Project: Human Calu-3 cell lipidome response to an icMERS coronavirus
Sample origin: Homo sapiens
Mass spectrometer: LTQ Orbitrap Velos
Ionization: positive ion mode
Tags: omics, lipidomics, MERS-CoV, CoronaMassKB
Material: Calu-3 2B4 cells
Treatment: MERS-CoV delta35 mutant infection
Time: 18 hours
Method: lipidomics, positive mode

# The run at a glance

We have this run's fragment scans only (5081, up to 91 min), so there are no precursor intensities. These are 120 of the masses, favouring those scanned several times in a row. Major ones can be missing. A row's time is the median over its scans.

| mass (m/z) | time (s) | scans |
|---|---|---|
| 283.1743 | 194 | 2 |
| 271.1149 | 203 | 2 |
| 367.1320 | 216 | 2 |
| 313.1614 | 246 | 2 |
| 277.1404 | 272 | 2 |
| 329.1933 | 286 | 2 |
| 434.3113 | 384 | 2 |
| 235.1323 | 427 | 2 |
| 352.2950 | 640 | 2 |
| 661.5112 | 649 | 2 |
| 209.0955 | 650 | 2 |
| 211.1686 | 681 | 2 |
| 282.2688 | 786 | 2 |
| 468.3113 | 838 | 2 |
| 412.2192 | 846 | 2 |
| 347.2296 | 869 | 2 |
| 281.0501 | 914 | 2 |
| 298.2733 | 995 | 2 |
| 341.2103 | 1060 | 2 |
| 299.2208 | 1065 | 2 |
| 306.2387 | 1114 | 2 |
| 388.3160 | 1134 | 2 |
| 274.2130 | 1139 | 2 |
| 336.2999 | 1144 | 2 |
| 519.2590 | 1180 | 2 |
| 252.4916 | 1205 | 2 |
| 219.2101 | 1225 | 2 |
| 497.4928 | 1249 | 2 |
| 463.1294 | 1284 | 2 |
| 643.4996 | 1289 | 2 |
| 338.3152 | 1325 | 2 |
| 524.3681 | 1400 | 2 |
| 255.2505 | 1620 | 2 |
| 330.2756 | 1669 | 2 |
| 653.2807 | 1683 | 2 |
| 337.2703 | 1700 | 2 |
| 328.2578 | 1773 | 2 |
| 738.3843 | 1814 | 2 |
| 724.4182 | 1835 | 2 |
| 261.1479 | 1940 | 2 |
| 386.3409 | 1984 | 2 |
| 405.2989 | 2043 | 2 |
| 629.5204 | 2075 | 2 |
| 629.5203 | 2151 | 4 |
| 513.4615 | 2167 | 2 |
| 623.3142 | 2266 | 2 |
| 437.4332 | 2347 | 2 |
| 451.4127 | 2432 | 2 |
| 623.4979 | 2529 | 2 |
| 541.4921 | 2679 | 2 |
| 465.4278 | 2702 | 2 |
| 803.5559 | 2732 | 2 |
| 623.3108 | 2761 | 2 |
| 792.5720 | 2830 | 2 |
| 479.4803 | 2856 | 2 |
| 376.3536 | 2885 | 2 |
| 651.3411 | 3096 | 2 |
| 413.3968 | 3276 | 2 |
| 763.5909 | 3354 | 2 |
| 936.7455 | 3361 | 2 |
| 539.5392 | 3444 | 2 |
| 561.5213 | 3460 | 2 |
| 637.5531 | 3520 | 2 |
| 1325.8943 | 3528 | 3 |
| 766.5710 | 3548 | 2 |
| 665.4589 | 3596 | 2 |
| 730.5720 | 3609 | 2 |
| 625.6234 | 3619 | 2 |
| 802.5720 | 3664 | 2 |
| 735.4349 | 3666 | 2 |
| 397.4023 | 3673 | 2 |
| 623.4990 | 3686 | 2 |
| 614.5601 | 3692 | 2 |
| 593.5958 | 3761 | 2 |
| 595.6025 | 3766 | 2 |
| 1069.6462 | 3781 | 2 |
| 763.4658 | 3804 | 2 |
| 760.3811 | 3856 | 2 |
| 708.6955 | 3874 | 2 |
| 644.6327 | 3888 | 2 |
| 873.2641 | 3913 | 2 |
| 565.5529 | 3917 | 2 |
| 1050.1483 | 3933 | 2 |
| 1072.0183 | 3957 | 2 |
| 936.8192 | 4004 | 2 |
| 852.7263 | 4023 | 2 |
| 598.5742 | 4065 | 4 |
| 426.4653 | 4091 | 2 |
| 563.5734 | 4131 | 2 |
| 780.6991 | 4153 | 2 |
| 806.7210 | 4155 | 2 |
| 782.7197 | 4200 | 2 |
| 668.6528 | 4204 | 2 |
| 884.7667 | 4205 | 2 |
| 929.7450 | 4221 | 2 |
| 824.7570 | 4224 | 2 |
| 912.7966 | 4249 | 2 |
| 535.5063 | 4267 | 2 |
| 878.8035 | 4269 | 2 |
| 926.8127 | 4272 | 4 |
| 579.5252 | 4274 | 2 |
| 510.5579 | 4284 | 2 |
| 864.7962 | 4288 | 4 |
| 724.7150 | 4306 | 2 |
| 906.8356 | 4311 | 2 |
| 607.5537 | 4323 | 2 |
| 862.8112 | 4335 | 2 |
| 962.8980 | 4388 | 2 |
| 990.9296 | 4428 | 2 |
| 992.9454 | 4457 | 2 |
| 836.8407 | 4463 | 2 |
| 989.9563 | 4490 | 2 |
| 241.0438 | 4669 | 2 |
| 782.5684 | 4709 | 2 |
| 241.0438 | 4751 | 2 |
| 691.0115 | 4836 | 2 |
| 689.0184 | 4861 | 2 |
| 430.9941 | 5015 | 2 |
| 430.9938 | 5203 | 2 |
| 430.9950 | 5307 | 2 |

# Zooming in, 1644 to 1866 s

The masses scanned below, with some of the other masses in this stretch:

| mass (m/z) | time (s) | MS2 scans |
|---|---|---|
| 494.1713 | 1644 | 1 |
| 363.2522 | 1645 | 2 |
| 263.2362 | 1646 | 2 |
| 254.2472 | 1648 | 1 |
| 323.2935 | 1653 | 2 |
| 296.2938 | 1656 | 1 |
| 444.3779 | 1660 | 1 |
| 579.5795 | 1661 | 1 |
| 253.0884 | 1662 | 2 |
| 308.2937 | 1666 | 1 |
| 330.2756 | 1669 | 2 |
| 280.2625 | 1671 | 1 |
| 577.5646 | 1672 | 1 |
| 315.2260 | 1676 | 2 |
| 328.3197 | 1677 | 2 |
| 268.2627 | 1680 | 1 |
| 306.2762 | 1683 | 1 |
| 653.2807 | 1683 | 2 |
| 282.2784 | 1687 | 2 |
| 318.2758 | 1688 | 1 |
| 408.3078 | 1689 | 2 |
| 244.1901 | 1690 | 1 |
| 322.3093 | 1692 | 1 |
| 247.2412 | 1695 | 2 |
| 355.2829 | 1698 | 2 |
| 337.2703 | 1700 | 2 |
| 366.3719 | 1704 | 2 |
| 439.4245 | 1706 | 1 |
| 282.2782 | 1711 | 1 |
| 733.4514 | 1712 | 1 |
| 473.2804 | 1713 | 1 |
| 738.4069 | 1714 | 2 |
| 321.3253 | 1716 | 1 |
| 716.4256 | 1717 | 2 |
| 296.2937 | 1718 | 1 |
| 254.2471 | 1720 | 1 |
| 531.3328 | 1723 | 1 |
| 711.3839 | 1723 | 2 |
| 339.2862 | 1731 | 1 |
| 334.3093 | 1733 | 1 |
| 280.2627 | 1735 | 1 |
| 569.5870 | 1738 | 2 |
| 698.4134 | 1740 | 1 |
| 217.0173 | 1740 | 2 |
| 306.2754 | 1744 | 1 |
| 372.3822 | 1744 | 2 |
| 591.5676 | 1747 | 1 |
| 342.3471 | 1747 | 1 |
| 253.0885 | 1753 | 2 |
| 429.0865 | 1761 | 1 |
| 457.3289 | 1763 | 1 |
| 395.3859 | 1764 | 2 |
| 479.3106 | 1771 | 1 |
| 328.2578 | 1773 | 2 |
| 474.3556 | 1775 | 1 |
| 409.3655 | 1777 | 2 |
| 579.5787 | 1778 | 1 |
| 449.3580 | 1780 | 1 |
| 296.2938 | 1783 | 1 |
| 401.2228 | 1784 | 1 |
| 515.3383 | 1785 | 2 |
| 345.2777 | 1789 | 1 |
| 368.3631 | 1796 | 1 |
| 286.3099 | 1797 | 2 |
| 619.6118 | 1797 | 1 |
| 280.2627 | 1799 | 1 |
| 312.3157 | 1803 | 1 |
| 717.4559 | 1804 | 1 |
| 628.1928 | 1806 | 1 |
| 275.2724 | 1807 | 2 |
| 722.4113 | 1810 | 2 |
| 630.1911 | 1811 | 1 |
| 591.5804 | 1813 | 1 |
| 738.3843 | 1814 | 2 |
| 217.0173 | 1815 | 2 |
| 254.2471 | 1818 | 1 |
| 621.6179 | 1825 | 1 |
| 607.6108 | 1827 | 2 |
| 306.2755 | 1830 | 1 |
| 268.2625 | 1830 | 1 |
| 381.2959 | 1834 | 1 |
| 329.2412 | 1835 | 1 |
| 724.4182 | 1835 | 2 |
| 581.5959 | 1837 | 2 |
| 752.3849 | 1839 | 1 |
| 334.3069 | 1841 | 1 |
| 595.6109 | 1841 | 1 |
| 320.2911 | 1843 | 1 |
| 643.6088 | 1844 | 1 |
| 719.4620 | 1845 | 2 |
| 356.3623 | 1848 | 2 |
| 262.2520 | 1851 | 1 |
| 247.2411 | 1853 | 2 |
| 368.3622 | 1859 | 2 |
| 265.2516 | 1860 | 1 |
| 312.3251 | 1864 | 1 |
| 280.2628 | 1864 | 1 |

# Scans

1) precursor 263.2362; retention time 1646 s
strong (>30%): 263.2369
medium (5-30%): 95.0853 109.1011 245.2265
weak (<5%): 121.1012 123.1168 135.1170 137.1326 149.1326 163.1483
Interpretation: Ion formula C18H31O+; adduct and structure open. Class: Fatty Acyls.
Fragment ions: 263.2369 C18H31O+ precursor | 245.2265 C18H29+ (H2O lost) | 163.1483 C12H19+ | 149.1326 C11H17+ | 137.1326 C10H17+ | 135.1170 C10H15+ | 123.1168 C9H15+ | 121.1012 C9H13+ | 109.1011 C8H13+ | 95.0853 C7H11+

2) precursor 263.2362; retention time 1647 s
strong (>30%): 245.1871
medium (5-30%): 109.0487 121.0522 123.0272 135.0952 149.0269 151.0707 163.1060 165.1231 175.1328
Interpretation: Ion formula C18H31O+; adduct and structure open. A better scan would help confirm this. Much of the strong signal is not assigned to this ion.

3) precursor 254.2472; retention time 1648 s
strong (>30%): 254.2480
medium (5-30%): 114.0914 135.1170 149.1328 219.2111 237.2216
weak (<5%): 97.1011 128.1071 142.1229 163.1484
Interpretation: Ion C16H32NO+, likely [M+H]+ of C16H31NO; structure open. Class: Fatty Acyls.
Fragment ions: 254.2480 C16H32NO+ precursor | 237.2216 C16H29O+ (NH3 lost) | 219.2111 C16H27+ (H2O + NH3 lost) | 142.1229 C8H16NO+ | 135.1170 C10H15+ | 128.1071 C7H14NO+ | 114.0914 C6H12NO+ | 97.1011 C7H13+

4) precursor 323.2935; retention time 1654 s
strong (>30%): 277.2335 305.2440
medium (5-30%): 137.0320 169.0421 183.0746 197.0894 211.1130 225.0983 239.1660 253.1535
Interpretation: Best ion formula, uncertain: C21H39O2+. A better scan would help confirm this. Much of the strong signal is not assigned to this ion.

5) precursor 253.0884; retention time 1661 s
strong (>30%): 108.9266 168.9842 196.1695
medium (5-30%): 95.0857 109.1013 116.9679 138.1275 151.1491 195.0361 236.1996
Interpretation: By mass alone: 109.1013 C8H13+, 95.0857 C7H11+. No confident formula. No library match.

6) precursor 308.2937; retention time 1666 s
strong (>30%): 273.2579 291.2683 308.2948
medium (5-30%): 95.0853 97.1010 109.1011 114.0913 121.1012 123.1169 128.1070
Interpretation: Ion formula C20H38NO+; adduct and structure open.
Fragment ions: 308.2948 C20H38NO+ precursor | 291.2683 C20H35O+ (NH3 lost) | 273.2579 C20H33+ (H2O + NH3 lost) | 128.1070 C7H14NO+ | 123.1169 C9H15+ | 121.1012 C9H13+ | 114.0913 C6H12NO+ | 109.1011 C8H13+ | 97.1010 C7H13+ | 95.0853 C7H11+

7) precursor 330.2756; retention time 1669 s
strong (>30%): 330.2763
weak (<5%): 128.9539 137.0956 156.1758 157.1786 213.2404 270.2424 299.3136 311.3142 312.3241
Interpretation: Ion formula C20H37NNaO+; adduct and structure open. This ion alone may not settle the call.

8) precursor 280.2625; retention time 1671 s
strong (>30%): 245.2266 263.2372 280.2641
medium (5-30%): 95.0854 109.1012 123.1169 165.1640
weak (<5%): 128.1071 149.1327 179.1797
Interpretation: Ion formula C18H34NO+; adduct and structure open.
Fragment ions: 280.2641 C18H34NO+ precursor | 263.2372 C18H31O+ (NH3 lost) | 245.2266 C18H29+ (H2O + NH3 lost) | 179.1797 C13H23+ | 165.1640 C12H21+ | 149.1327 C11H17+ | 128.1071 C7H14NO+ | 123.1169 C9H15+ | 109.1012 C8H13+ | 95.0854 C7H11+

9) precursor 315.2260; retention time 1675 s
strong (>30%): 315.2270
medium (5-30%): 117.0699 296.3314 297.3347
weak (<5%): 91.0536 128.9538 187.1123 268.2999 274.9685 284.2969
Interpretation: By mass alone: 91.0536 C7H7+. No confident formula. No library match.

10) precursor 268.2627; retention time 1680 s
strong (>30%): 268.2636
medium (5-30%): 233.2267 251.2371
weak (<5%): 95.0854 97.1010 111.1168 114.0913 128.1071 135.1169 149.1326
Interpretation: Ion formula C17H34NO+; adduct and structure open.
Fragment ions: 268.2636 C17H34NO+ precursor | 251.2371 C17H31O+ (NH3 lost) | 233.2267 C17H29+ (H2O + NH3 lost) | 135.1169 C10H15+ | 128.1071 C7H14NO+ | 114.0913 C6H12NO+ | 111.1168 C8H15+ | 97.1010 C7H13+ | 95.0854 C7H11+

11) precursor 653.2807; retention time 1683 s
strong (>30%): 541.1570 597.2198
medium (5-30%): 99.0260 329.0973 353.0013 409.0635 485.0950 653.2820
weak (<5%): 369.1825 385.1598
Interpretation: Ion C36H40F3N2O6+; neutral C36H39F3N2O6, RDBE 17; structure open.
Fragment ions: 653.2820 C36H40F3N2O6+ precursor | 597.2198 C32H32F3N2O6+ (C4H8 lost) | 541.1570 C28H24F3N2O6+ | 485.0950 C24H16F3N2O6+ | 99.0260 C2H5F2O2+

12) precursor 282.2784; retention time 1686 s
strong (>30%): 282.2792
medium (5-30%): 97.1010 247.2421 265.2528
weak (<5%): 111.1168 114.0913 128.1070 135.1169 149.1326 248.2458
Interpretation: FA 18:1 amide, C18H35NO, [M+H]+ (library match). Double-bond position and branching are not determined.
Fragment ions: 282.2792 C18H36NO+ precursor | 265.2528 C18H33O+ (NH3 lost) | 247.2421 C18H31+ (H2O + NH3 lost) | 149.1326 C11H17+ | 135.1169 C10H15+ | 128.1070 C7H14NO+ | 114.0913 C6H12NO+ | 111.1168 C8H15+ | 97.1010 C7H13+

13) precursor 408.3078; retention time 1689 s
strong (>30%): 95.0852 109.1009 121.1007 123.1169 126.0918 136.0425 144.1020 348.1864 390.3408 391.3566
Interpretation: By mass alone: 144.1020 C7H14NO2+, 126.0918 C7H12NO+, 123.1169 C9H15+, 121.1007 C9H13+, 109.1009 C8H13+, 95.0852 C7H11+. No confident formula. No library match.

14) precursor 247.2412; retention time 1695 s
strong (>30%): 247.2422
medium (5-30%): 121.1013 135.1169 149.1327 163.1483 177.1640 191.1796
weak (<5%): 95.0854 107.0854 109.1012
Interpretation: Ion formula C18H31+; adduct and structure open.
Fragment ions: 247.2422 C18H31+ precursor | 191.1796 C14H23+ (C4H8 lost) | 177.1640 C13H21+ (C5H10 lost) | 163.1483 C12H19+ (C6H12 lost) | 149.1327 C11H17+ (C7H14 lost) | 135.1169 C10H15+ | 121.1013 C9H13+ | 109.1012 C8H13+ | 107.0854 C8H11+ | 95.0854 C7H11+

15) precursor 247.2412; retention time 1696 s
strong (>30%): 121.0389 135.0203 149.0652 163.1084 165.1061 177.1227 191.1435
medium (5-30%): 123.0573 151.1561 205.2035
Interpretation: Ion formula C18H31+; adduct and structure open. A better scan would help confirm this. Much of the strong signal is not assigned to this ion.

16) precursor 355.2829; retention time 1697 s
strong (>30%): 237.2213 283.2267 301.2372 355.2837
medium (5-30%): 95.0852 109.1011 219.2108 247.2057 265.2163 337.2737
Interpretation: Ion formula C21H39O4+; adduct and structure open.
Fragment ions: 355.2837 C21H39O4+ precursor | 337.2737 C21H37O3+ (H2O lost) | 301.2372 C17H33O4+ (C4H6 lost) | 283.2267 C17H31O3+ (C4H8O lost) | 265.2163 C17H29O2+ (C4H10O2 lost) | 237.2213 C16H29O+ | 219.2108 C16H27+ | 109.1011 C8H13+ | 95.0852 C7H11+
Candidates for C21H38O4 [M+H]+, with the chance of each: 0.25 1,6-dioxacyclotricosane-7,23-dione, O=C1CCCCCCCCCCCCCCCC(=O)OCCCCO1 | 0.75 other

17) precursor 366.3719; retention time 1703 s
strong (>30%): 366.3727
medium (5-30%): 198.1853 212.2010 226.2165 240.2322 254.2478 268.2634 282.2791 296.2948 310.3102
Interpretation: Ion C24H48NO+, likely [M+H]+ of C24H47NO; structure open. Class: Fatty Acyls.
Fragment ions: 366.3727 C24H48NO+ precursor | 310.3102 C20H40NO+ (C4H8 lost) | 296.2948 C19H38NO+ (C5H10 lost) | 282.2791 C18H36NO+ (C6H12 lost) | 268.2634 C17H34NO+ (C7H14 lost) | 254.2478 C16H32NO+ | 240.2322 C15H30NO+ | 226.2165 C14H28NO+ | 212.2010 C13H26NO+ | 198.1853 C12H24NO+

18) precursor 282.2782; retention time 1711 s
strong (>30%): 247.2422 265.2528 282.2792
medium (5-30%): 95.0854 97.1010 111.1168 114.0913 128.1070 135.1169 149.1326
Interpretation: Lipid FA 18:1 amide (C18H35NO, [M+H]+), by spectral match.
Fragment ions: 282.2792 C18H36NO+ precursor | 265.2528 C18H33O+ (NH3 lost) | 247.2422 C18H31+ (H2O + NH3 lost) | 149.1326 C11H17+ | 135.1169 C10H15+ | 128.1070 C7H14NO+ | 114.0913 C6H12NO+ | 111.1168 C8H15+ | 97.1010 C7H13+ | 95.0854 C7H11+

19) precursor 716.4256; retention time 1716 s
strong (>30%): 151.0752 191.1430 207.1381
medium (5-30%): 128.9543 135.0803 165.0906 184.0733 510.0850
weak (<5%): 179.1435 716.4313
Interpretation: Best ion formula, uncertain: C42H58N3O7+.
Fragment ions: 716.4313 C42H58N3O7+ precursor | 207.1381 C13H19O2+ | 191.1430 C13H19O+ | 179.1435 C12H19O+ | 165.0906 C10H13O2+ | 151.0752 C9H11O2+ | 135.0803 C9H11O+
Candidates for C42H57N3O7 [M+H]+, with the chance of each: 0.16 Cc1cc(C(C)(C)C)c(O)c(C)c1Cn1c(=O)n(Cc2c(C)cc(C(C)(C)C)c(O)c2C)c(=O)n(Cc2c(C)c(O)c(C(C)(C)C)c(O)c2C)c1=O (in silico) | 0.84 other

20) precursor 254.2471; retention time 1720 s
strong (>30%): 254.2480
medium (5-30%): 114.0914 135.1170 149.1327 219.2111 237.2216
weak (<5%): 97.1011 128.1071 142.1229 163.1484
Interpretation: Ion C16H32NO+, likely [M+H]+ of C16H31NO; structure open. Class: Fatty Acyls.
Fragment ions: 254.2480 C16H32NO+ precursor | 237.2216 C16H29O+ (NH3 lost) | 219.2111 C16H27+ (H2O + NH3 lost) | 142.1229 C8H16NO+ | 135.1170 C10H15+ | 128.1071 C7H14NO+ | 114.0914 C6H12NO+ | 97.1011 C7H13+

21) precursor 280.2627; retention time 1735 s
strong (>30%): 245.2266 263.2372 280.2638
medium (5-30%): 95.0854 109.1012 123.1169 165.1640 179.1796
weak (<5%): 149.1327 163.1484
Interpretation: Ion formula C18H34NO+; adduct and structure open.
Fragment ions: 280.2638 C18H34NO+ precursor | 263.2372 C18H31O+ (NH3 lost) | 245.2266 C18H29+ (H2O + NH3 lost) | 179.1796 C13H23+ | 165.1640 C12H21+ | 163.1484 C12H19+ | 149.1327 C11H17+ | 123.1169 C9H15+ | 109.1012 C8H13+ | 95.0854 C7H11+

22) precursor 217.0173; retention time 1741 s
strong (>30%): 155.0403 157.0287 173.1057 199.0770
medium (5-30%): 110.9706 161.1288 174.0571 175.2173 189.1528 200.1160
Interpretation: No confident formula. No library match.

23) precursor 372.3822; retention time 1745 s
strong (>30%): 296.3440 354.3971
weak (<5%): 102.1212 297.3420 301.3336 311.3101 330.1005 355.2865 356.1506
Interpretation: Ion formula C23H50NO2+; adduct and structure open. A better scan would help confirm this.
Candidates for C23H46O2 [M+NH4]+, with the chance of each: 0.27 Tricosanoate, CCCCCCCCCCCCCCCCCCCCCCC(=O)O | 0.73 other

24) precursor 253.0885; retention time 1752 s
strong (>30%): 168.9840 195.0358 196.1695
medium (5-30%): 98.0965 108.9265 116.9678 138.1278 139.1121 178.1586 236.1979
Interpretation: By mass alone: 139.1121 C9H15O+. No confident formula. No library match.

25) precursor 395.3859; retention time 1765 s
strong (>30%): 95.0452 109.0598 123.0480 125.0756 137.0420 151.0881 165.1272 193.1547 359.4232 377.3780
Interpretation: Ion formula C26H51O2+; adduct and structure open. A better scan would help confirm this. Much of the strong signal is not assigned to this ion.

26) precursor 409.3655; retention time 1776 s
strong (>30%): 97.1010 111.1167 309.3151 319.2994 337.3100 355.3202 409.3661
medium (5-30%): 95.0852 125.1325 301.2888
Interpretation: Ion formula C26H49O3+; adduct and structure open.
Fragment ions: 409.3661 C26H49O3+ precursor | 355.3202 C22H43O3+ (C4H6 lost) | 337.3100 C22H41O2+ (C4H8O lost) | 319.2994 C22H39O+ (C4H10O2 lost) | 309.3151 C21H41O+ | 125.1325 C9H17+ | 111.1167 C8H15+ | 97.1010 C7H13+ | 95.0852 C7H11+

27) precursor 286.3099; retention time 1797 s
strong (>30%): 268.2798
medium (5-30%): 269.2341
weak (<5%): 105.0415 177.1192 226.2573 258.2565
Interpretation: Ion formula C18H40NO+; adduct and structure open. A better scan would help confirm this. Much of the strong signal is not assigned to this ion.

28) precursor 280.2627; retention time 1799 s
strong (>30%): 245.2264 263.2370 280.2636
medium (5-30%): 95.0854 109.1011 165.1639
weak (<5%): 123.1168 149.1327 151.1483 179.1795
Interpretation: Ion formula C18H34NO+; adduct and structure open.
Fragment ions: 280.2636 C18H34NO+ precursor | 263.2370 C18H31O+ (NH3 lost) | 245.2264 C18H29+ (H2O + NH3 lost) | 179.1795 C13H23+ | 165.1639 C12H21+ | 151.1483 C11H19+ | 149.1327 C11H17+ | 123.1168 C9H15+ | 109.1011 C8H13+ | 95.0854 C7H11+

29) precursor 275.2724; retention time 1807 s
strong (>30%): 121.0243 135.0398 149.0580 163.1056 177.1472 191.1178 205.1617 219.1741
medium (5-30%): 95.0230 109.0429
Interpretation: Ion formula C20H35+; adduct and structure open. A better scan would help confirm this. Much of the strong signal is not assigned to this ion.

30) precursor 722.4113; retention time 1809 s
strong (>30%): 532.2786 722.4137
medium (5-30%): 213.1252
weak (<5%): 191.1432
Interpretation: Tentatively Antioxidant TH-1790, Cc1cc(C(C)(C)C)c(O)c(C)c1Cn1c(=O)n(Cc2c(C)cc(C(C)(C)C)c(O)c2C)c(=O)n(Cc2c(C)cc(C(C)(C)C)c(O)c2C)c1=O (C42H57N3O6, [M+Na]+). Class: Benzene and substituted derivatives.
Fragment ions: 722.4137 C42H57N3NaO6+ precursor | 213.1252 C13H18NaO+
Candidates for C42H57N3O6 [M+Na]+, with the chance of each: 0.57 Antioxidant TH-1790, Cc1cc(C(C)(C)C)c(O)c(C)c1Cn1c(=O)n(Cc2c(C)cc(C(C)(C)C)c(O)c2C)c(=O)n(Cc2c(C)cc(C(C)(C)C)c(O)c2C)c1=O | 0.04 CCc1cc(Cn2c(=O)n(Cc3cc(CC)c(O)c(C(C)(C)C)c3)c(=O)n(Cc3cc(CC)c(O)c(C(C)(C)C)c3)c2=O)cc(C(C)(C)C)c1O | 0.04 CC(C)c1cc(Cn2c(=O)n(Cc3cc(C(C)C)c(O)c(C(C)C)c3)c(=O)n(Cc3cc(C(C)C)c(O)c(C(C)C)c3)c2=O)cc(C(C)C)c1O | 0.35 other

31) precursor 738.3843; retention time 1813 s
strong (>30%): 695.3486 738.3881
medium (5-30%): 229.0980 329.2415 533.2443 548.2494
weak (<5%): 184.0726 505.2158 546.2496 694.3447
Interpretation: Comes out with scan 30, and the two masses fit one molecule, C42H57N3O6, as [M+Na]+ there and [M+K]+ here. From this scan alone: Formula only (level 4): C40H48FN9O4, [M+H]+.
Fragment ions: 738.3881 C40H49FN9O4+ precursor | 695.3486 C38H44FN8O4+ (C2H5N lost)

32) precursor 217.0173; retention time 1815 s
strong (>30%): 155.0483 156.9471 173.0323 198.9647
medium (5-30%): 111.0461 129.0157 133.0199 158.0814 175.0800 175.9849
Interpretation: No confident formula. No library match.

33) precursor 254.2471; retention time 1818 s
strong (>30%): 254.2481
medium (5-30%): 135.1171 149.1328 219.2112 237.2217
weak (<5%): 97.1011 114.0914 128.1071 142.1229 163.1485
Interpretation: Ion C16H32NO+, likely [M+H]+ of C16H31NO; structure open. Class: Fatty Acyls.
Fragment ions: 254.2481 C16H32NO+ precursor | 237.2217 C16H29O+ (NH3 lost) | 219.2112 C16H27+ (H2O + NH3 lost) | 142.1229 C8H16NO+ | 135.1171 C10H15+ | 128.1071 C7H14NO+ | 114.0914 C6H12NO+ | 97.1011 C7H13+

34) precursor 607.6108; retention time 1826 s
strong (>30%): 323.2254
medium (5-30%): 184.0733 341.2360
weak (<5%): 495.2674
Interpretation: Tentative formulas, best first: C39H79N2O2+ 0.16. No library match.

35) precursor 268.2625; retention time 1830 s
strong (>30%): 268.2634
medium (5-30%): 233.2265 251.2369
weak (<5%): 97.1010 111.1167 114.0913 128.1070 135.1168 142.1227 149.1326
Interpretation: Ion formula C17H34NO+; adduct and structure open.
Fragment ions: 268.2634 C17H34NO+ precursor | 251.2369 C17H31O+ (NH3 lost) | 233.2265 C17H29+ (H2O + NH3 lost) | 142.1227 C8H16NO+ | 135.1168 C10H15+ | 128.1070 C7H14NO+ | 114.0913 C6H12NO+ | 111.1167 C8H15+ | 97.1010 C7H13+

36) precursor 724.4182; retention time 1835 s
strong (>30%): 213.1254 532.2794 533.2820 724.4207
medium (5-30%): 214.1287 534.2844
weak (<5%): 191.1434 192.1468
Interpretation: Best ion formula, uncertain: C42H57N3NaO6+. The selected precursor is its M+2 isotope peak.

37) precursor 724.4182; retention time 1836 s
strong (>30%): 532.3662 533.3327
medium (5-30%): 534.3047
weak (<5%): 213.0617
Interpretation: Best ion formula, uncertain: C42H57N3NaO6+. The selected precursor is its M+2 isotope peak.

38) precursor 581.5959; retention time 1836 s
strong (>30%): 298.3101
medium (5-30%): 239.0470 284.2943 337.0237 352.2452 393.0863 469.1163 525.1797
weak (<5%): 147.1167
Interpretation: Tentative formulas, best first: C37H77N2O2+ 0.37. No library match.

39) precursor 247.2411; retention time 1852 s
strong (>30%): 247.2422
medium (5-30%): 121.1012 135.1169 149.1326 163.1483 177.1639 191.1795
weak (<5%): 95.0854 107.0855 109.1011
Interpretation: Ion formula C18H31+; adduct and structure open.
Fragment ions: 247.2422 C18H31+ precursor | 191.1795 C14H23+ (C4H8 lost) | 177.1639 C13H21+ (C5H10 lost) | 163.1483 C12H19+ (C6H12 lost) | 149.1326 C11H17+ (C7H14 lost) | 135.1169 C10H15+ | 121.1012 C9H13+ | 109.1011 C8H13+ | 107.0855 C8H11+ | 95.0854 C7H11+

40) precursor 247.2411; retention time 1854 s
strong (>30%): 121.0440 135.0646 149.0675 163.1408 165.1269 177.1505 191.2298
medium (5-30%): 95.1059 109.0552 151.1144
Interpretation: Ion formula C18H31+; adduct and structure open. A better scan would help confirm this. Much of the strong signal is not assigned to this ion.

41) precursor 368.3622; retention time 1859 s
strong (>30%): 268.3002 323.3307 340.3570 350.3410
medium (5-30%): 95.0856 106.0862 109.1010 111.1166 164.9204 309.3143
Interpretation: By mass alone: 111.1166 C8H15+, 109.1010 C8H13+, 106.0862 C4H12NO2+, 95.0856 C7H11+. No confident formula. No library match.

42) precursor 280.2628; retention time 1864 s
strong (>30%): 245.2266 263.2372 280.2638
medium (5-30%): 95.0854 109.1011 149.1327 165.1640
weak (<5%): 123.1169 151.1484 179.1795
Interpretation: Ion formula C18H34NO+; adduct and structure open. Class: Fatty Acyls.
Fragment ions: 280.2638 C18H34NO+ precursor | 263.2372 C18H31O+ (NH3 lost) | 245.2266 C18H29+ (H2O + NH3 lost) | 179.1795 C13H23+ | 165.1640 C12H21+ | 151.1484 C11H19+ | 149.1327 C11H17+ | 123.1169 C9H15+ | 109.1011 C8H13+ | 95.0854 C7H11+

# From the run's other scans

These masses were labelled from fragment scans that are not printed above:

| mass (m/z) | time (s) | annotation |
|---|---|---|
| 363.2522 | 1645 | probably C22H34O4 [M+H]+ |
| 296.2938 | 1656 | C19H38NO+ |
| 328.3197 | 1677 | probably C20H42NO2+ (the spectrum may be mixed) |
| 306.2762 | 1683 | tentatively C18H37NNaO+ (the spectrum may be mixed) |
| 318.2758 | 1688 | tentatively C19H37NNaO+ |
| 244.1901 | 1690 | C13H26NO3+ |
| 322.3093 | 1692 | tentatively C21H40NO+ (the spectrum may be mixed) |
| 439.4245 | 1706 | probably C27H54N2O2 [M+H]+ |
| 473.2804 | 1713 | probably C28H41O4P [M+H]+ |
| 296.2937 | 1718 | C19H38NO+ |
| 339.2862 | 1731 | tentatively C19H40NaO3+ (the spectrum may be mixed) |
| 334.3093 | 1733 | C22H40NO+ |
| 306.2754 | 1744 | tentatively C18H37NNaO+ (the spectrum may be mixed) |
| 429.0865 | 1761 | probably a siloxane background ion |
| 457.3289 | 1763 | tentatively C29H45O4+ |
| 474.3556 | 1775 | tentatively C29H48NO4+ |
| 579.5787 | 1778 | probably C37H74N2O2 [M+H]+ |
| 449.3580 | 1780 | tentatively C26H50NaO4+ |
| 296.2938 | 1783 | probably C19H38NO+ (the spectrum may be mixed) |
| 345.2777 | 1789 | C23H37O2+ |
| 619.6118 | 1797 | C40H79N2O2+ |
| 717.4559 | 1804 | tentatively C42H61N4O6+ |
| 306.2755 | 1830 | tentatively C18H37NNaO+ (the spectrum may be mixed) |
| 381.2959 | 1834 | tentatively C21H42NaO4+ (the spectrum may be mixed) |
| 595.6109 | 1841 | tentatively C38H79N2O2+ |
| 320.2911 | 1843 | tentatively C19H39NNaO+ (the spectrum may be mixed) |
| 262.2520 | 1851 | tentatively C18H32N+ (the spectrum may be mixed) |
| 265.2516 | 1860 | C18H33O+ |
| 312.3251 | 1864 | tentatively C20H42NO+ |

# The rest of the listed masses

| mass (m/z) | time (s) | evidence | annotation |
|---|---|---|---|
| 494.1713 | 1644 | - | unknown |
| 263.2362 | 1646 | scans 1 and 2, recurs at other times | C18H31O+ (perhaps background, or a peak's tail) |
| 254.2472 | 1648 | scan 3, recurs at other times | probably C16H31NO [M+H]+ (perhaps background, or a peak's tail) |
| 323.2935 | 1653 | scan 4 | tentatively C21H39O2+ (the spectrum may be mixed) |
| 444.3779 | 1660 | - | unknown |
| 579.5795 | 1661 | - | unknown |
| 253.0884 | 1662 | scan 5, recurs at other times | unknown (perhaps background, or a peak's tail) |
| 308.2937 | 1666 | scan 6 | C20H38NO+ |
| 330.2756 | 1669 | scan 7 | probably C20H37NNaO+ |
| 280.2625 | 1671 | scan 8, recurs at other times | C18H34NO+ (perhaps background, or a peak's tail) |
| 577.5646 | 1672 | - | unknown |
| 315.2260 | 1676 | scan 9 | unknown |
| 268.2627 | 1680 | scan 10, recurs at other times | C17H34NO+ (perhaps background, or a peak's tail) |
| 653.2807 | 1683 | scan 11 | C36H40F3N2O6+ |
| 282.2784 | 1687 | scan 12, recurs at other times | putatively FA 18:1 amide, C18H35NO [M+H]+, usually a lab contaminant (perhaps background, or a peak's tail) |
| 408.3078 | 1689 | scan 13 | unknown |
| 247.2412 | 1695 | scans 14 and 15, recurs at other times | C18H31+ (perhaps background, or a peak's tail) |
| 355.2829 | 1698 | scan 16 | C21H39O4+ |
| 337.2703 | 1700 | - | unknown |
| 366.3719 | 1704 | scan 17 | probably C24H47NO [M+H]+ |
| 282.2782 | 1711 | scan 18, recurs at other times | putatively FA 18:1 amide, C18H35NO [M+H]+, usually a lab contaminant (perhaps background, or a peak's tail) |
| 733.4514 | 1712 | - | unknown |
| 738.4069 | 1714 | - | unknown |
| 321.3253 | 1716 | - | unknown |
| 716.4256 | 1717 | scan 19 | tentatively C42H58N3O7+ |
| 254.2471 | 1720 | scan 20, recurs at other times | probably C16H31NO [M+H]+ (perhaps background, or a peak's tail) |
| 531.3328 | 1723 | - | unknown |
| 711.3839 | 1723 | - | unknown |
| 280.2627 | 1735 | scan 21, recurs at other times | C18H34NO+ (perhaps background, or a peak's tail) |
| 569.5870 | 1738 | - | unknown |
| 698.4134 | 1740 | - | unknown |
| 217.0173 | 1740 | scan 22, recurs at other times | unknown (perhaps background, or a peak's tail) |
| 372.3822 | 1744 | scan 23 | probably C23H50NO2+ |
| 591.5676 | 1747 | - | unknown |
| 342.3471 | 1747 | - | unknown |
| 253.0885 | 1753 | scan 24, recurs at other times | unknown (perhaps background, or a peak's tail) |
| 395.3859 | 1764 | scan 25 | probably C26H51O2+ (the spectrum may be mixed) |
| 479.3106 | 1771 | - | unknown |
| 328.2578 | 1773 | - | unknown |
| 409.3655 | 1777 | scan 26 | C26H49O3+ |
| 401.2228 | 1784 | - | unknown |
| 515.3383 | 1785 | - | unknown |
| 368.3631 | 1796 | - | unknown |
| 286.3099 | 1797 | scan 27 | probably C18H40NO+ (the spectrum may be mixed) |
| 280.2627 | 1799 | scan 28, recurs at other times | C18H34NO+ (perhaps background, or a peak's tail) |
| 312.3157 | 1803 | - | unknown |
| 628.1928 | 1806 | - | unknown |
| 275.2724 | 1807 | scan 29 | probably C20H35+ (the spectrum may be mixed) |
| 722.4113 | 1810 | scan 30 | tentatively Antioxidant TH-1790, C42H57N3O6 [M+Na]+, usually a lab contaminant |
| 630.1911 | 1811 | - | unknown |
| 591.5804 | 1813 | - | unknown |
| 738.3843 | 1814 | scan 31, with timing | probably C40H48FN9O4 [M+H]+, though it may just be [M+K]+ of the molecule that gives 722.4113 (tentatively Antioxidant TH-1790), usually a lab contaminant |
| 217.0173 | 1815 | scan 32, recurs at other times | unknown (perhaps background, or a peak's tail) |
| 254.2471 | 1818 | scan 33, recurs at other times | probably C16H31NO [M+H]+ (perhaps background, or a peak's tail) |
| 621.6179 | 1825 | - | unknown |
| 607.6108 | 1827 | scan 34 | unknown |
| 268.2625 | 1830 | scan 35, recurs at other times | C17H34NO+ (perhaps background, or a peak's tail) |
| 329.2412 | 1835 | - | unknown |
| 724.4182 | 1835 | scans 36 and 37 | perhaps an isotope peak of C42H57N3NaO6+ |
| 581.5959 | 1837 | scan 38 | unknown |
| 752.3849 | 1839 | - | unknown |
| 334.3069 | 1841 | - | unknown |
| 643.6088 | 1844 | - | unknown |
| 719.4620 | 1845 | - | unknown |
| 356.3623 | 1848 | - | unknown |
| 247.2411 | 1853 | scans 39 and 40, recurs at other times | C18H31+ (perhaps background, or a peak's tail) |
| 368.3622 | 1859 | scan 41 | unknown |
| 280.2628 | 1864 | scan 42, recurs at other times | C18H34NO+ (perhaps background, or a peak's tail) |